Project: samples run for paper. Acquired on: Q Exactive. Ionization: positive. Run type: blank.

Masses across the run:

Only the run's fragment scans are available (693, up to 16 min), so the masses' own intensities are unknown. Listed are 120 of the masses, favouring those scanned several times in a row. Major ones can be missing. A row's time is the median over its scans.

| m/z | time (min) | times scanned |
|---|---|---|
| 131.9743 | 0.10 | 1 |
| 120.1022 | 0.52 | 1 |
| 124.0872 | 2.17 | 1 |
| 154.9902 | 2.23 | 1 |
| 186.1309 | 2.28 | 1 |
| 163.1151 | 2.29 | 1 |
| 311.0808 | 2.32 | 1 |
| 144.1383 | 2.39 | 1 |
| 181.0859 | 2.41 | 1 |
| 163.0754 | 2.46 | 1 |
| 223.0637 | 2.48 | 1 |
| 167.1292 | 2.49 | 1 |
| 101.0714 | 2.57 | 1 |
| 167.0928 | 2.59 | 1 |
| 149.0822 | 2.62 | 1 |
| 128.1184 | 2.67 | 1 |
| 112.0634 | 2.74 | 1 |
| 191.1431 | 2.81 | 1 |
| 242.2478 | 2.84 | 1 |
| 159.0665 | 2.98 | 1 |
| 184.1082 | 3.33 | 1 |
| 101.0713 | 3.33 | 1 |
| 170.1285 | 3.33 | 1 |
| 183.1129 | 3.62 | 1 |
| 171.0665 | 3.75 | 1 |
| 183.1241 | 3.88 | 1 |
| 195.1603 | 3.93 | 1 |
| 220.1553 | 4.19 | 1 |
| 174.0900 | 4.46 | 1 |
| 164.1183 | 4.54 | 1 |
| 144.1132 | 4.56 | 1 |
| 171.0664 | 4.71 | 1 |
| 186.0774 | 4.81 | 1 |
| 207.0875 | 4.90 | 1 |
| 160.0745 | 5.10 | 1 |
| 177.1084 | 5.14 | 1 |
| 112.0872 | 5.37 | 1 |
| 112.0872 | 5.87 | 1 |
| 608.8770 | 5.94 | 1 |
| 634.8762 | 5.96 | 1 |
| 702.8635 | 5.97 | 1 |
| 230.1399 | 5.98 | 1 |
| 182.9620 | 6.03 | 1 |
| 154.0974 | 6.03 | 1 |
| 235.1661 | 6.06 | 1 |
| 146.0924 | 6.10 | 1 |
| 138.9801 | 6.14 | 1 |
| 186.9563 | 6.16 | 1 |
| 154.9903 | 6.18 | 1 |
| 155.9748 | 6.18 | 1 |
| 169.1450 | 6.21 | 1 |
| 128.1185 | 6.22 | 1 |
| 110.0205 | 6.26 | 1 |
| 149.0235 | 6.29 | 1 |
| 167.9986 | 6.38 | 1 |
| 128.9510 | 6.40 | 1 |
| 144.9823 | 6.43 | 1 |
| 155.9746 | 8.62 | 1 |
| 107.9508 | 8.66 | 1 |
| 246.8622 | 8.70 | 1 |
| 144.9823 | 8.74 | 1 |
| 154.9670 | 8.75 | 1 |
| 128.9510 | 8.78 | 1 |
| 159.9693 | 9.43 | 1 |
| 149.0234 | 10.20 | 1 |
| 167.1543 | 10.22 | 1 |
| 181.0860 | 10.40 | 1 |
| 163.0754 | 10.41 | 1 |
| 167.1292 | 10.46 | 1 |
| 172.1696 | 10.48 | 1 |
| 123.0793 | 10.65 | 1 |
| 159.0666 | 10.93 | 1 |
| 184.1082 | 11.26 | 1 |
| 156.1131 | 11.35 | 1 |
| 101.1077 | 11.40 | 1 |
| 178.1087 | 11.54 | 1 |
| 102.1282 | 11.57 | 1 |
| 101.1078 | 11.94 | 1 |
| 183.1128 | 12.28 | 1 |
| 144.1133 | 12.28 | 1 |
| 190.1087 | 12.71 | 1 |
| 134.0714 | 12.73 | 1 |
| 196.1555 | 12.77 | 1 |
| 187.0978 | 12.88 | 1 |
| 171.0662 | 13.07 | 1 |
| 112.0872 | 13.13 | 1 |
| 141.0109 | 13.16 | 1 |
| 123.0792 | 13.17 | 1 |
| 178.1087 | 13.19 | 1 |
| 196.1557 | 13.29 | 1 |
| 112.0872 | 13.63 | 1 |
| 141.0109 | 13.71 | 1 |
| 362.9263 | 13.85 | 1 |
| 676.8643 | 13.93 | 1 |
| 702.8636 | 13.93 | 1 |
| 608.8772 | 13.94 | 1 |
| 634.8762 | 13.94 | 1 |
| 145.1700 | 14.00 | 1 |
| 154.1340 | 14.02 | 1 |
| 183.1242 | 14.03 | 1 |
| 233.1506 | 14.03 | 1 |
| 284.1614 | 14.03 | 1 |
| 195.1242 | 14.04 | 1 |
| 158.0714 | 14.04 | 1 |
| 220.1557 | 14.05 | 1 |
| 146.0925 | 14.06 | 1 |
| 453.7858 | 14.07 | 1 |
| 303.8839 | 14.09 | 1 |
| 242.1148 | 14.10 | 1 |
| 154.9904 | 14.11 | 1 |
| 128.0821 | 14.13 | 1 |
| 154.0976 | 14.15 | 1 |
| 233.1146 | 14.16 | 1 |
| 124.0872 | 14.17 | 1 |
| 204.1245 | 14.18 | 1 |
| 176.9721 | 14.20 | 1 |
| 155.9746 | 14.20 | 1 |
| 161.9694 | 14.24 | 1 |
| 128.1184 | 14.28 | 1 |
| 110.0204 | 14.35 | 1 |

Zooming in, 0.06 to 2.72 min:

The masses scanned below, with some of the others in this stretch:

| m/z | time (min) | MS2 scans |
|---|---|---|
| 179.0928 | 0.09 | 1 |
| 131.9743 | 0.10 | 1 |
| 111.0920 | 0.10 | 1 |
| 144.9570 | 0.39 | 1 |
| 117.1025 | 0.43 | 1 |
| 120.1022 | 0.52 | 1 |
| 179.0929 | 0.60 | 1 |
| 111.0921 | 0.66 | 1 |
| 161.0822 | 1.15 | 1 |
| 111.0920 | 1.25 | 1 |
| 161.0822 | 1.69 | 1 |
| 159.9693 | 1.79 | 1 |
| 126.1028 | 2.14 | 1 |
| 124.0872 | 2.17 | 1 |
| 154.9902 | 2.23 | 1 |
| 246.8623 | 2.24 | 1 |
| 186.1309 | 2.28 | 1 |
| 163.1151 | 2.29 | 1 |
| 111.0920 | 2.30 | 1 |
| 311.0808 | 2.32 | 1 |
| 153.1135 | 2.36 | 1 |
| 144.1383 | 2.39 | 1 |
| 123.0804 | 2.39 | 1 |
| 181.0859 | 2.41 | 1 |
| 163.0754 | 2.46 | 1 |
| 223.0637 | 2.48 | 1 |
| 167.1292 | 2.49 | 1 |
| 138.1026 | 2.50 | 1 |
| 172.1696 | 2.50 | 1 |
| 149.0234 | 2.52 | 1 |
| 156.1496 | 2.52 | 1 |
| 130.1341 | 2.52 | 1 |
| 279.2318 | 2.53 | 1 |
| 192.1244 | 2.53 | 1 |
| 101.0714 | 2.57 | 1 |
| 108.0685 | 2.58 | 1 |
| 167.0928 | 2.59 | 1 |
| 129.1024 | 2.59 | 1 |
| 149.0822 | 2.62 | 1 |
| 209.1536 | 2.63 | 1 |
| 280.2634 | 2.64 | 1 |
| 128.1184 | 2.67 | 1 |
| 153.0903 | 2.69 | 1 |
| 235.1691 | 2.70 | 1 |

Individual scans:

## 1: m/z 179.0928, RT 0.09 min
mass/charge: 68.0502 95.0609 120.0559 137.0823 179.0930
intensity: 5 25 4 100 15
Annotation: Likely formula C8H10N4O ([M+H]+, ion C8H11N4O+). Confidence 0.91.
Assigned peaks: m/z 68.0502 C4H6N+; m/z 95.0609 C5H7N2+; m/z 137.0823 C6H9N4+; m/z 179.0930 C8H11N4O+ (precursor)

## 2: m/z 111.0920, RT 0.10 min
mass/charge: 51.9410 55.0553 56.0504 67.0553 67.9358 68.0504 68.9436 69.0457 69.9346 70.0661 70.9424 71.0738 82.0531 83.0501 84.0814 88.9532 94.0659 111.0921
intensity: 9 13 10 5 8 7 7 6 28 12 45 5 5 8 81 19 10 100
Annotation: Ion formula C6H11N2+; adduct and structure open. Confidence 1.00.
Assigned peaks: m/z 55.0553 C4H7+; m/z 56.0504 C3H6N+; m/z 67.0553 C5H7+; m/z 68.0504 C4H6N+; m/z 69.0457 C3H5N2+; m/z 70.0661 C4H8N+; m/z 84.0814 C5H10N+; m/z 94.0659 C6H8N+; m/z 111.0921 C6H11N2+ (precursor)

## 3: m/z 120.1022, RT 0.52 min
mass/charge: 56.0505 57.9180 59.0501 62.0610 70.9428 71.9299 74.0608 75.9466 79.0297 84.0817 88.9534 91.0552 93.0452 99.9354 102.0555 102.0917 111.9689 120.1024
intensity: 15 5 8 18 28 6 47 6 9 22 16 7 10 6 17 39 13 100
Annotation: Likely formula C5H13NO2 ([M+H]+, ion C5H14NO2+). Confidence 0.98. Class: Organonitrogen compounds.
Assigned peaks: m/z 56.0505 C3H6N+; m/z 59.0501 C3H7O+; m/z 62.0610 C2H8NO+; m/z 74.0608 C3H8NO+; m/z 84.0817 C5H10N+; m/z 102.0917 C5H12NO+; m/z 120.1024 C5H14NO2+ (precursor)

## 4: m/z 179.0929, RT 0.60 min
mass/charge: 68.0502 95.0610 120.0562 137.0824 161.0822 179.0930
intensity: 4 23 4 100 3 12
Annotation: Likely formula C8H10N4O ([M+H]+, ion C8H11N4O+). Confidence 0.91.
Assigned peaks: m/z 68.0502 C4H6N+; m/z 95.0610 C5H7N2+; m/z 120.0562 C6H6N3+; m/z 137.0824 C6H9N4+; m/z 179.0930 C8H11N4O+ (precursor)

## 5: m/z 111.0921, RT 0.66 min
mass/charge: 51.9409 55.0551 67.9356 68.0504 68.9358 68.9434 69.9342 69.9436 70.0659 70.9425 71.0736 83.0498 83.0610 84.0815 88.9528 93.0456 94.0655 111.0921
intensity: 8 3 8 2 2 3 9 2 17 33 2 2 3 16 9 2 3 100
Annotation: Ion formula C6H11N2+; adduct and structure open.

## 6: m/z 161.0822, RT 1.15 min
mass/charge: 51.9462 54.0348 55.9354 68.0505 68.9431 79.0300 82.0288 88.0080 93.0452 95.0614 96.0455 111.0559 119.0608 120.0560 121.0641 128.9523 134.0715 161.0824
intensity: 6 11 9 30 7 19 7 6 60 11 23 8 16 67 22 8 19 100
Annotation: Ion formula C8H9N4+; adduct and structure open. Confidence 1.00.
Assigned peaks: m/z 54.0348 C3H4N+; m/z 68.0505 C4H6N+; m/z 79.0300 C4H3N2+; m/z 93.0452 C5H5N2+; m/z 95.0614 C5H7N2+; m/z 119.0608 C7H7N2+; m/z 120.0560 C6H6N3+; m/z 134.0715 C7H8N3+; m/z 161.0824 C8H9N4+ (precursor)

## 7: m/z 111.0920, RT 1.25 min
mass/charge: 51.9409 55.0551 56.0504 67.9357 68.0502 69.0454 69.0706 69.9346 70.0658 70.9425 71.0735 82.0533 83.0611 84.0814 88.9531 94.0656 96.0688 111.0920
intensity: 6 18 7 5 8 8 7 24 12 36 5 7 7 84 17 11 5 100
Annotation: Ion formula C6H11N2+; adduct and structure open. Confidence 1.00.
Assigned peaks: m/z 55.0551 C4H7+; m/z 56.0504 C3H6N+; m/z 68.0502 C4H6N+; m/z 69.0454 C3H5N2+; m/z 69.0706 C5H9+; m/z 70.0658 C4H8N+; m/z 83.0611 C4H7N2+; m/z 84.0814 C5H10N+; m/z 94.0656 C6H8N+; m/z 111.0920 C6H11N2+ (precursor)

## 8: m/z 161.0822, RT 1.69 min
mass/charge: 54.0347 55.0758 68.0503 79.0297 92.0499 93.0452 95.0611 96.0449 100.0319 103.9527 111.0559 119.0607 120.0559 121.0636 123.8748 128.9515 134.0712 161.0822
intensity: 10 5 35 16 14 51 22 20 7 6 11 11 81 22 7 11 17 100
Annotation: Ion formula C8H9N4+; adduct and structure open. Confidence 1.00.
Assigned peaks: m/z 54.0347 C3H4N+; m/z 68.0503 C4H6N+; m/z 79.0297 C4H3N2+; m/z 92.0499 C6H6N+; m/z 93.0452 C5H5N2+; m/z 95.0611 C5H7N2+; m/z 119.0607 C7H7N2+; m/z 120.0559 C6H6N3+; m/z 134.0712 C7H8N3+; m/z 161.0822 C8H9N4+ (precursor)

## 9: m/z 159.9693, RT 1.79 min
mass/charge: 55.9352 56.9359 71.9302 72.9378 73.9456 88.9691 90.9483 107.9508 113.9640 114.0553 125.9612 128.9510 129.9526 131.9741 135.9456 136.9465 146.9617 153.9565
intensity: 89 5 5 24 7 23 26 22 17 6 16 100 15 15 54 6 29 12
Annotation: Reads as inorganic or metal-containing ion. Confidence 0.80.

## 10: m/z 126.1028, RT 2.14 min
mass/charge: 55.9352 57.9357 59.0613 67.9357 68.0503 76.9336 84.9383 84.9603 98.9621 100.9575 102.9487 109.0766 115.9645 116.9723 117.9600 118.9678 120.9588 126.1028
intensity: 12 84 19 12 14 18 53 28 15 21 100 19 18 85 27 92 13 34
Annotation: Likely formula C6H11N3 ([M+H]+, ion C6H12N3+). Some main peaks are unassigned, so the spectrum may be mixed.

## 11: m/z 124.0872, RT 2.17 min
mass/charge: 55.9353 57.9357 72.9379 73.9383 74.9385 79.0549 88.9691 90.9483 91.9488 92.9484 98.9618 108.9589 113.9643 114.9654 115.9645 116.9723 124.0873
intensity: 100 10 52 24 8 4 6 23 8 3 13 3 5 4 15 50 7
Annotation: Reads as inorganic or metal-containing ion. Confidence 0.80.

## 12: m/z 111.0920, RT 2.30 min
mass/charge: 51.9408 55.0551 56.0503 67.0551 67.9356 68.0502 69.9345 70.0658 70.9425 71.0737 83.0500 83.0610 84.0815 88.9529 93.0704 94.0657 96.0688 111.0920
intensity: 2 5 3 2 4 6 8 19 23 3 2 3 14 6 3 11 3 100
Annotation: Ion formula C6H11N2+; adduct and structure open. Confidence 1.00.
Assigned peaks: m/z 55.0551 C4H7+; m/z 56.0503 C3H6N+; m/z 67.0551 C5H7+; m/z 68.0502 C4H6N+; m/z 70.0658 C4H8N+; m/z 83.0610 C4H7N2+; m/z 84.0815 C5H10N+; m/z 94.0657 C6H8N+; m/z 111.0920 C6H11N2+ (precursor)

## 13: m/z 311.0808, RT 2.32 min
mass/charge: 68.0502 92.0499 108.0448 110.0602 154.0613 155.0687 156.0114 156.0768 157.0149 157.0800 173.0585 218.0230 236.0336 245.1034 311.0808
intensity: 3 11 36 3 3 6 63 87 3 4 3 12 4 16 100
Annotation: Sulfadimethoxine, C12H14N4O4S, [M+H]+, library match (level 2). SMILES COc1cc(NS(=O)(=O)c2ccc(N)cc2)nc(OC)n1 Alternative with the same formula: Sulfadoxine (COc1ncnc(NS(=O)(=O)c2ccc(N)cc2)c1OC).
Assigned peaks: m/z 92.0499 C6H6N+; m/z 108.0448 C6H6NO+; m/z 110.0602 C6H8NO+; m/z 154.0613 C6H8N3O2+; m/z 156.0114 C6H6NO2S+; m/z 156.0768 C6H10N3O2+; m/z 245.1034 C12H13N4O2+; m/z 311.0808 C12H15N4O4S+ (precursor)

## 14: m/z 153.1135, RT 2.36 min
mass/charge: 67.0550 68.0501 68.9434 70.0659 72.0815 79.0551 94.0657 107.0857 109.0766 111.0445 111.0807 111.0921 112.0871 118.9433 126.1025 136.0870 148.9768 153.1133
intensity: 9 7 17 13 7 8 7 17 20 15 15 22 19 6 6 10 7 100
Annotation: Ion formula C7H13N4+; adduct and structure open. Confidence 0.93.
Assigned peaks: m/z 67.0550 C5H7+; m/z 68.0501 C4H6N+; m/z 70.0659 C4H8N+; m/z 72.0815 C4H10N+; m/z 94.0657 C6H8N+; m/z 109.0766 C6H9N2+; m/z 111.0921 C6H11N2+; m/z 112.0871 C5H10N3+; m/z 126.1025 C6H12N3+; m/z 136.0870 C7H10N3+; m/z 153.1133 C7H13N4+ (precursor)

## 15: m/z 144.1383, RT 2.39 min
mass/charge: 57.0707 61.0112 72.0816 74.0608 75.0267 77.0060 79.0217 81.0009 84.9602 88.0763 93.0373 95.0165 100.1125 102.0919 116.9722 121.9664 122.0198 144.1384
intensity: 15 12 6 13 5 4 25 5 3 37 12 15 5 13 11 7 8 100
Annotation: Likely formula C8H17NO ([M+H]+, ion C8H18NO+).

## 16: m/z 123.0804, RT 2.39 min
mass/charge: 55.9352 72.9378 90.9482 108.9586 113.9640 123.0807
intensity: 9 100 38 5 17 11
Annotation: Tentative composition C8H11O+. Some main peaks are unassigned, so the spectrum may be mixed.

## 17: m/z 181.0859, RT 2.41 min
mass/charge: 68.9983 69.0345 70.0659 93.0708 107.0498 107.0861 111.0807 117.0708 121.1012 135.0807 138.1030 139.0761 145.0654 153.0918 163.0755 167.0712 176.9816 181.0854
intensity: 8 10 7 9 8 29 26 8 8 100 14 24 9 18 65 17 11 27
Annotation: Likely formula C10H12O3 ([M+H]+, ion C10H13O3+). Confidence 0.84.
Assigned peaks: m/z 68.9983 C3HO2+; m/z 69.0345 C4H5O+; m/z 93.0708 C7H9+; m/z 107.0498 C7H7O+; m/z 107.0861 C8H11+; m/z 111.0807 C7H11O+; m/z 117.0708 C9H9+; m/z 135.0807 C9H11O+; m/z 139.0761 C8H11O2+; m/z 145.0654 C10H9O+; m/z 153.0918 C9H13O2+; m/z 163.0755 C10H11O2+; m/z 167.0712 C9H11O3+; m/z 181.0854 C10H13O3+ (precursor)

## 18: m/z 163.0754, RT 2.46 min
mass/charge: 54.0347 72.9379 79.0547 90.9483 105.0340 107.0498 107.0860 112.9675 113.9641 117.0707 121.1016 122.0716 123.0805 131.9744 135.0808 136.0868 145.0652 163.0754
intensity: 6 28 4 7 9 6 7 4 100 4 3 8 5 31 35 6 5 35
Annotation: Ion formula C10H11O2+; adduct and structure open. A better scan would help confirm this. Some main peaks are unassigned, so the spectrum may be mixed.

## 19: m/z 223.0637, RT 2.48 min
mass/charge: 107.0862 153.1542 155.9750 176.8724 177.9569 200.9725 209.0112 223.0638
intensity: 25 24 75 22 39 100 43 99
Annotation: Reads as metal adduct ion. Confidence 0.56.

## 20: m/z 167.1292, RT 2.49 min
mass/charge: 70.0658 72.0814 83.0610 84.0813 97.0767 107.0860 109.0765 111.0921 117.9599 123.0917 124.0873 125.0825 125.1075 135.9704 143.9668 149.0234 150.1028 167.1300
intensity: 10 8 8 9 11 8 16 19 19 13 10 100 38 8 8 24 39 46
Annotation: Likely formula C8H14N4 ([M+H]+, ion C8H15N4+). Confidence 0.89.
Assigned peaks: m/z 70.0658 C4H8N+; m/z 72.0814 C4H10N+; m/z 83.0610 C4H7N2+; m/z 84.0813 C5H10N+; m/z 97.0767 C5H9N2+; m/z 109.0765 C6H9N2+; m/z 111.0921 C6H11N2+; m/z 123.0917 C7H11N2+; m/z 124.0873 C6H10N3+; m/z 125.0825 C5H9N4+; m/z 125.1075 C7H13N2+; m/z 150.1028 C8H12N3+; m/z 167.1300 C8H15N4+ (precursor)

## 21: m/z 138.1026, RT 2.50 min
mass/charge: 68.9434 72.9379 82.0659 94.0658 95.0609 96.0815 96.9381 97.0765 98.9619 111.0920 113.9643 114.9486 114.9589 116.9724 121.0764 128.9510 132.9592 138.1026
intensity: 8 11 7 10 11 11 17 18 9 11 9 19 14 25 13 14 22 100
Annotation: Tentative composition C7H12N3+.

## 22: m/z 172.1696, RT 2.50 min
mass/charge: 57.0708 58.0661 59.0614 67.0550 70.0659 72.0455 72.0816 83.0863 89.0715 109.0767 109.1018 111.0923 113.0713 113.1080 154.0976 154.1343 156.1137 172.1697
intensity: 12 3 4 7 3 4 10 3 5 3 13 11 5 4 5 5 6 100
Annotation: Likely formula C10H21NO ([M+H]+, ion C10H22NO+). Confidence 0.91.
Assigned peaks: m/z 57.0708 C4H9+; m/z 58.0661 C3H8N+; m/z 67.0550 C5H7+; m/z 70.0659 C4H8N+; m/z 72.0455 C3H6NO+; m/z 72.0816 C4H10N+; m/z 83.0863 C6H11+; m/z 109.1018 C8H13+; m/z 172.1697 C10H22NO+ (precursor)

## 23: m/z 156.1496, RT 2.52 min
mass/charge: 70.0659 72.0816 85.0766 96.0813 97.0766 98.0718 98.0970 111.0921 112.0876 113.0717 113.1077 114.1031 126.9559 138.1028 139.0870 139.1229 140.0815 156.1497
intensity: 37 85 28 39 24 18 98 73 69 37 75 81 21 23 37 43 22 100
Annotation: Tentative composition C8H18N3+. Confidence 0.76.
Assigned peaks: m/z 70.0659 C4H8N+; m/z 72.0816 C4H10N+; m/z 85.0766 C4H9N2+; m/z 96.0813 C6H10N+; m/z 97.0766 C5H9N2+; m/z 98.0718 C4H8N3+; m/z 98.0970 C6H12N+; m/z 111.0921 C6H11N2+; m/z 112.0876 C5H10N3+; m/z 113.1077 C6H13N2+; m/z 114.1031 C5H12N3+; m/z 139.1229 C8H15N2+; m/z 156.1497 C8H18N3+ (precursor)

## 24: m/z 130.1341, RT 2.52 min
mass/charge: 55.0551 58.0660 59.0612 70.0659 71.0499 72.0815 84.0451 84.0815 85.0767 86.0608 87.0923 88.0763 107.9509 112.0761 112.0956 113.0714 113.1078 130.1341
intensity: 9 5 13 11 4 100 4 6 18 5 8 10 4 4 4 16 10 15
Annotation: Likely formula C6H15N3 ([M+H]+, ion C6H16N3+). Confidence 0.91.
Assigned peaks: m/z 55.0551 C4H7+; m/z 58.0660 C3H8N+; m/z 59.0612 C2H7N2+; m/z 70.0659 C4H8N+; m/z 72.0815 C4H10N+; m/z 84.0815 C5H10N+; m/z 85.0767 C4H9N2+; m/z 87.0923 C4H11N2+; m/z 113.1078 C6H13N2+; m/z 130.1341 C6H16N3+ (precursor)

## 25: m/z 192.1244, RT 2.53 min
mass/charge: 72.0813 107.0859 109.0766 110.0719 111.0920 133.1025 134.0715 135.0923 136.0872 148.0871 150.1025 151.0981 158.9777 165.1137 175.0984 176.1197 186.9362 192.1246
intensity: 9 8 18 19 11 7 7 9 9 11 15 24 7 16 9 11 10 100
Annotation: Tentative composition C9H14N5+. Confidence 0.81.
Assigned peaks: m/z 72.0813 C4H10N+; m/z 109.0766 C6H9N2+; m/z 110.0719 C5H8N3+; m/z 111.0920 C6H11N2+; m/z 134.0715 C7H8N3+; m/z 135.0923 C8H11N2+; m/z 136.0872 C7H10N3+; m/z 148.0871 C8H10N3+; m/z 150.1025 C8H12N3+; m/z 151.0981 C7H11N4+; m/z 165.1137 C8H13N4+; m/z 175.0984 C9H11N4+; m/z 192.1246 C9H14N5+ (precursor)

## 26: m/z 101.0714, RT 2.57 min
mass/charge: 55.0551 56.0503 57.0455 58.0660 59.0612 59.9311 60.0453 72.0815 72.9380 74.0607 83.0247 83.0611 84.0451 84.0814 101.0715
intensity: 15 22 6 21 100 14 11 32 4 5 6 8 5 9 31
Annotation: Likely formula C4H8N2O ([M+H]+, ion C4H9N2O+). Confidence 0.75.
Structure candidates for C4H8N2O [M+H]+, most likely first: N-(1-aminoethylidene)acetamide, CC(=O)N=C(C)N, p=9%; N-(methyliminomethyl)acetamide, CN=CNC(C)=O, p=5%; something else, p=86%
Assigned peaks: m/z 56.0503 C3H6N+; m/z 57.0455 C2H5N2+; m/z 58.0660 C3H8N+; m/z 59.0612 C2H7N2+; m/z 60.0453 C2H6NO+; m/z 74.0607 C3H8NO+; m/z 83.0611 C4H7N2+; m/z 84.0451 C4H6NO+; m/z 101.0715 C4H9N2O+ (precursor)

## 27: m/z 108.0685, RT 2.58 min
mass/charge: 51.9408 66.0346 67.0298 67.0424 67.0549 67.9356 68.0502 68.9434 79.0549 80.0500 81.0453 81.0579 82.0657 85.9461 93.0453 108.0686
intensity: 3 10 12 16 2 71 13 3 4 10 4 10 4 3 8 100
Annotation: Losses from the precursor: HCN to 81.0579. By mass alone: 67.0298 C3H3N2+, 66.0346 C4H4N+.

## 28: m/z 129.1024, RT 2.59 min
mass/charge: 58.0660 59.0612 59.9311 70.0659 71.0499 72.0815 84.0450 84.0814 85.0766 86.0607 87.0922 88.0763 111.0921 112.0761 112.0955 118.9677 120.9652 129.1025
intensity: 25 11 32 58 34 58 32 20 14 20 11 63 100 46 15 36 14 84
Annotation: Ion formula C6H13N2O+; adduct and structure open. Confidence 1.00.
Assigned peaks: m/z 58.0660 C3H8N+; m/z 59.0612 C2H7N2+; m/z 70.0659 C4H8N+; m/z 71.0499 C4H7O+; m/z 72.0815 C4H10N+; m/z 84.0450 C4H6NO+; m/z 84.0814 C5H10N+; m/z 85.0766 C4H9N2+; m/z 86.0607 C4H8NO+; m/z 87.0922 C4H11N2+; m/z 88.0763 C4H10NO+; m/z 111.0921 C6H11N2+; m/z 112.0761 C6H10NO+; m/z 129.1025 C6H13N2O+ (precursor)

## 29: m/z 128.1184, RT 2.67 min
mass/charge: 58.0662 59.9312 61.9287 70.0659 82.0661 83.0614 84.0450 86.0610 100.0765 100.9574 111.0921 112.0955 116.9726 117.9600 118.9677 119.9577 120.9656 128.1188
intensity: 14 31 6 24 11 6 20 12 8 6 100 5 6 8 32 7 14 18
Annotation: Likely formula C6H13N3 ([M+H]+, ion C6H14N3+). Confidence 0.83.
Assigned peaks: m/z 58.0662 C3H8N+; m/z 70.0659 C4H8N+; m/z 82.0661 C5H8N+; m/z 83.0614 C4H7N2+; m/z 111.0921 C6H11N2+; m/z 128.1188 C6H14N3+ (precursor)

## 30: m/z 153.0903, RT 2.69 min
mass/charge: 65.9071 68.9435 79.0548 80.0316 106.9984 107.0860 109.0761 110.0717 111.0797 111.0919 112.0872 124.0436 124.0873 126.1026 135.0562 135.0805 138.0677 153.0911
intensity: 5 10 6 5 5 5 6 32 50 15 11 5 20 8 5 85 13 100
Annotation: Likely formula C9H12O2 ([M+H]+, ion C9H13O2+). Confidence 0.97.
Assigned peaks: m/z 79.0548 C6H7+; m/z 107.0860 C8H11+; m/z 111.0797 C7H11O+; m/z 135.0805 C9H11O+; m/z 153.0911 C9H13O2+ (precursor)

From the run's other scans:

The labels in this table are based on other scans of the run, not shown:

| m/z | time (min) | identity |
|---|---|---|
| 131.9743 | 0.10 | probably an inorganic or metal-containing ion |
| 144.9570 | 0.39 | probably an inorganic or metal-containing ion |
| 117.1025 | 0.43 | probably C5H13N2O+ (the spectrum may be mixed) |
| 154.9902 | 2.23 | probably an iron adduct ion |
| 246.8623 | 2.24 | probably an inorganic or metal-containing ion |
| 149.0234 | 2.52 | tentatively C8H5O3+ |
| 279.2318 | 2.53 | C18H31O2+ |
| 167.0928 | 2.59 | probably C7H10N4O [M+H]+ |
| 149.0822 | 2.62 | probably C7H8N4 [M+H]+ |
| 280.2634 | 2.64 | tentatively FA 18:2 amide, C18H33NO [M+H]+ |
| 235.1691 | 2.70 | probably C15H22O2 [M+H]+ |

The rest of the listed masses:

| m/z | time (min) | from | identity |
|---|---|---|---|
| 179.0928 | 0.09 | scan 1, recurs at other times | probably C8H10N4O [M+H]+ (perhaps background, or a peak's tail) |
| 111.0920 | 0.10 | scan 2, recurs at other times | C6H11N2+ (perhaps background, or a peak's tail) |
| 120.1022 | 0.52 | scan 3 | probably C5H13NO2 [M+H]+ |
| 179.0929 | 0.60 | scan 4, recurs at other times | probably C8H10N4O [M+H]+ (perhaps background, or a peak's tail) |
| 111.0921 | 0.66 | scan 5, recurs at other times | probably C6H11N2+ (perhaps background, or a peak's tail) |
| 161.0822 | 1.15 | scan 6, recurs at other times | C8H9N4+ (perhaps background, or a peak's tail) |
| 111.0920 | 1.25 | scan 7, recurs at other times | C6H11N2+ (perhaps background, or a peak's tail) |
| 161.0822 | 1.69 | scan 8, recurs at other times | C8H9N4+ (perhaps background, or a peak's tail) |
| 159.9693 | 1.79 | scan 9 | probably an inorganic or metal-containing ion |
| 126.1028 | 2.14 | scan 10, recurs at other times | probably C6H11N3 [M+H]+ (the spectrum may be mixed) (perhaps background, or a peak's tail) |
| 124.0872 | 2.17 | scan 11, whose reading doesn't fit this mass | not assigned |
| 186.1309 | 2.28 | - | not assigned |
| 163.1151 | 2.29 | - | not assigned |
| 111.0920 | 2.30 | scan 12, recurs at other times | C6H11N2+ (perhaps background, or a peak's tail) |
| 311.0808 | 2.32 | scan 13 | putatively Sulfadimethoxine or an isomer, C12H14N4O4S [M+H]+, often an added standard |
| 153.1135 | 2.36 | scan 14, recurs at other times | C7H13N4+ (perhaps background, or a peak's tail) |
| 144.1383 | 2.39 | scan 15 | probably C8H17NO [M+H]+ |
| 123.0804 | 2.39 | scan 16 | tentatively C8H11O+ (the spectrum may be mixed) |
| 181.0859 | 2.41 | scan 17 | probably C10H12O3 [M+H]+ |
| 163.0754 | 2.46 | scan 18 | probably C10H11O2+ (the spectrum may be mixed) |
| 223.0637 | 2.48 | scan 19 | probably a metal adduct ion |
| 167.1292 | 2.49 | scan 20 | probably C8H14N4 [M+H]+ |
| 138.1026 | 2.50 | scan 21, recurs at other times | tentatively C7H12N3+ (perhaps background, or a peak's tail) |
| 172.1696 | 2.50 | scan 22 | probably C10H21NO [M+H]+ |
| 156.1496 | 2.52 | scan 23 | tentatively C8H18N3+ |
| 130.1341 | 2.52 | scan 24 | probably C6H15N3 [M+H]+ |
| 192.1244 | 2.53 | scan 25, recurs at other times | tentatively C9H14N5+ (perhaps background, or a peak's tail) |
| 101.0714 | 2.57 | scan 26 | probably C4H8N2O [M+H]+ |
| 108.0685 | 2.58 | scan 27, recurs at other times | not assigned (perhaps background, or a peak's tail) |
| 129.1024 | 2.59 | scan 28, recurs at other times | C6H13N2O+ (perhaps background, or a peak's tail) |
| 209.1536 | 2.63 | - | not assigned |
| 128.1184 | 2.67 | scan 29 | probably C6H13N3 [M+H]+ |
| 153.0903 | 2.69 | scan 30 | probably C9H12O2 [M+H]+ |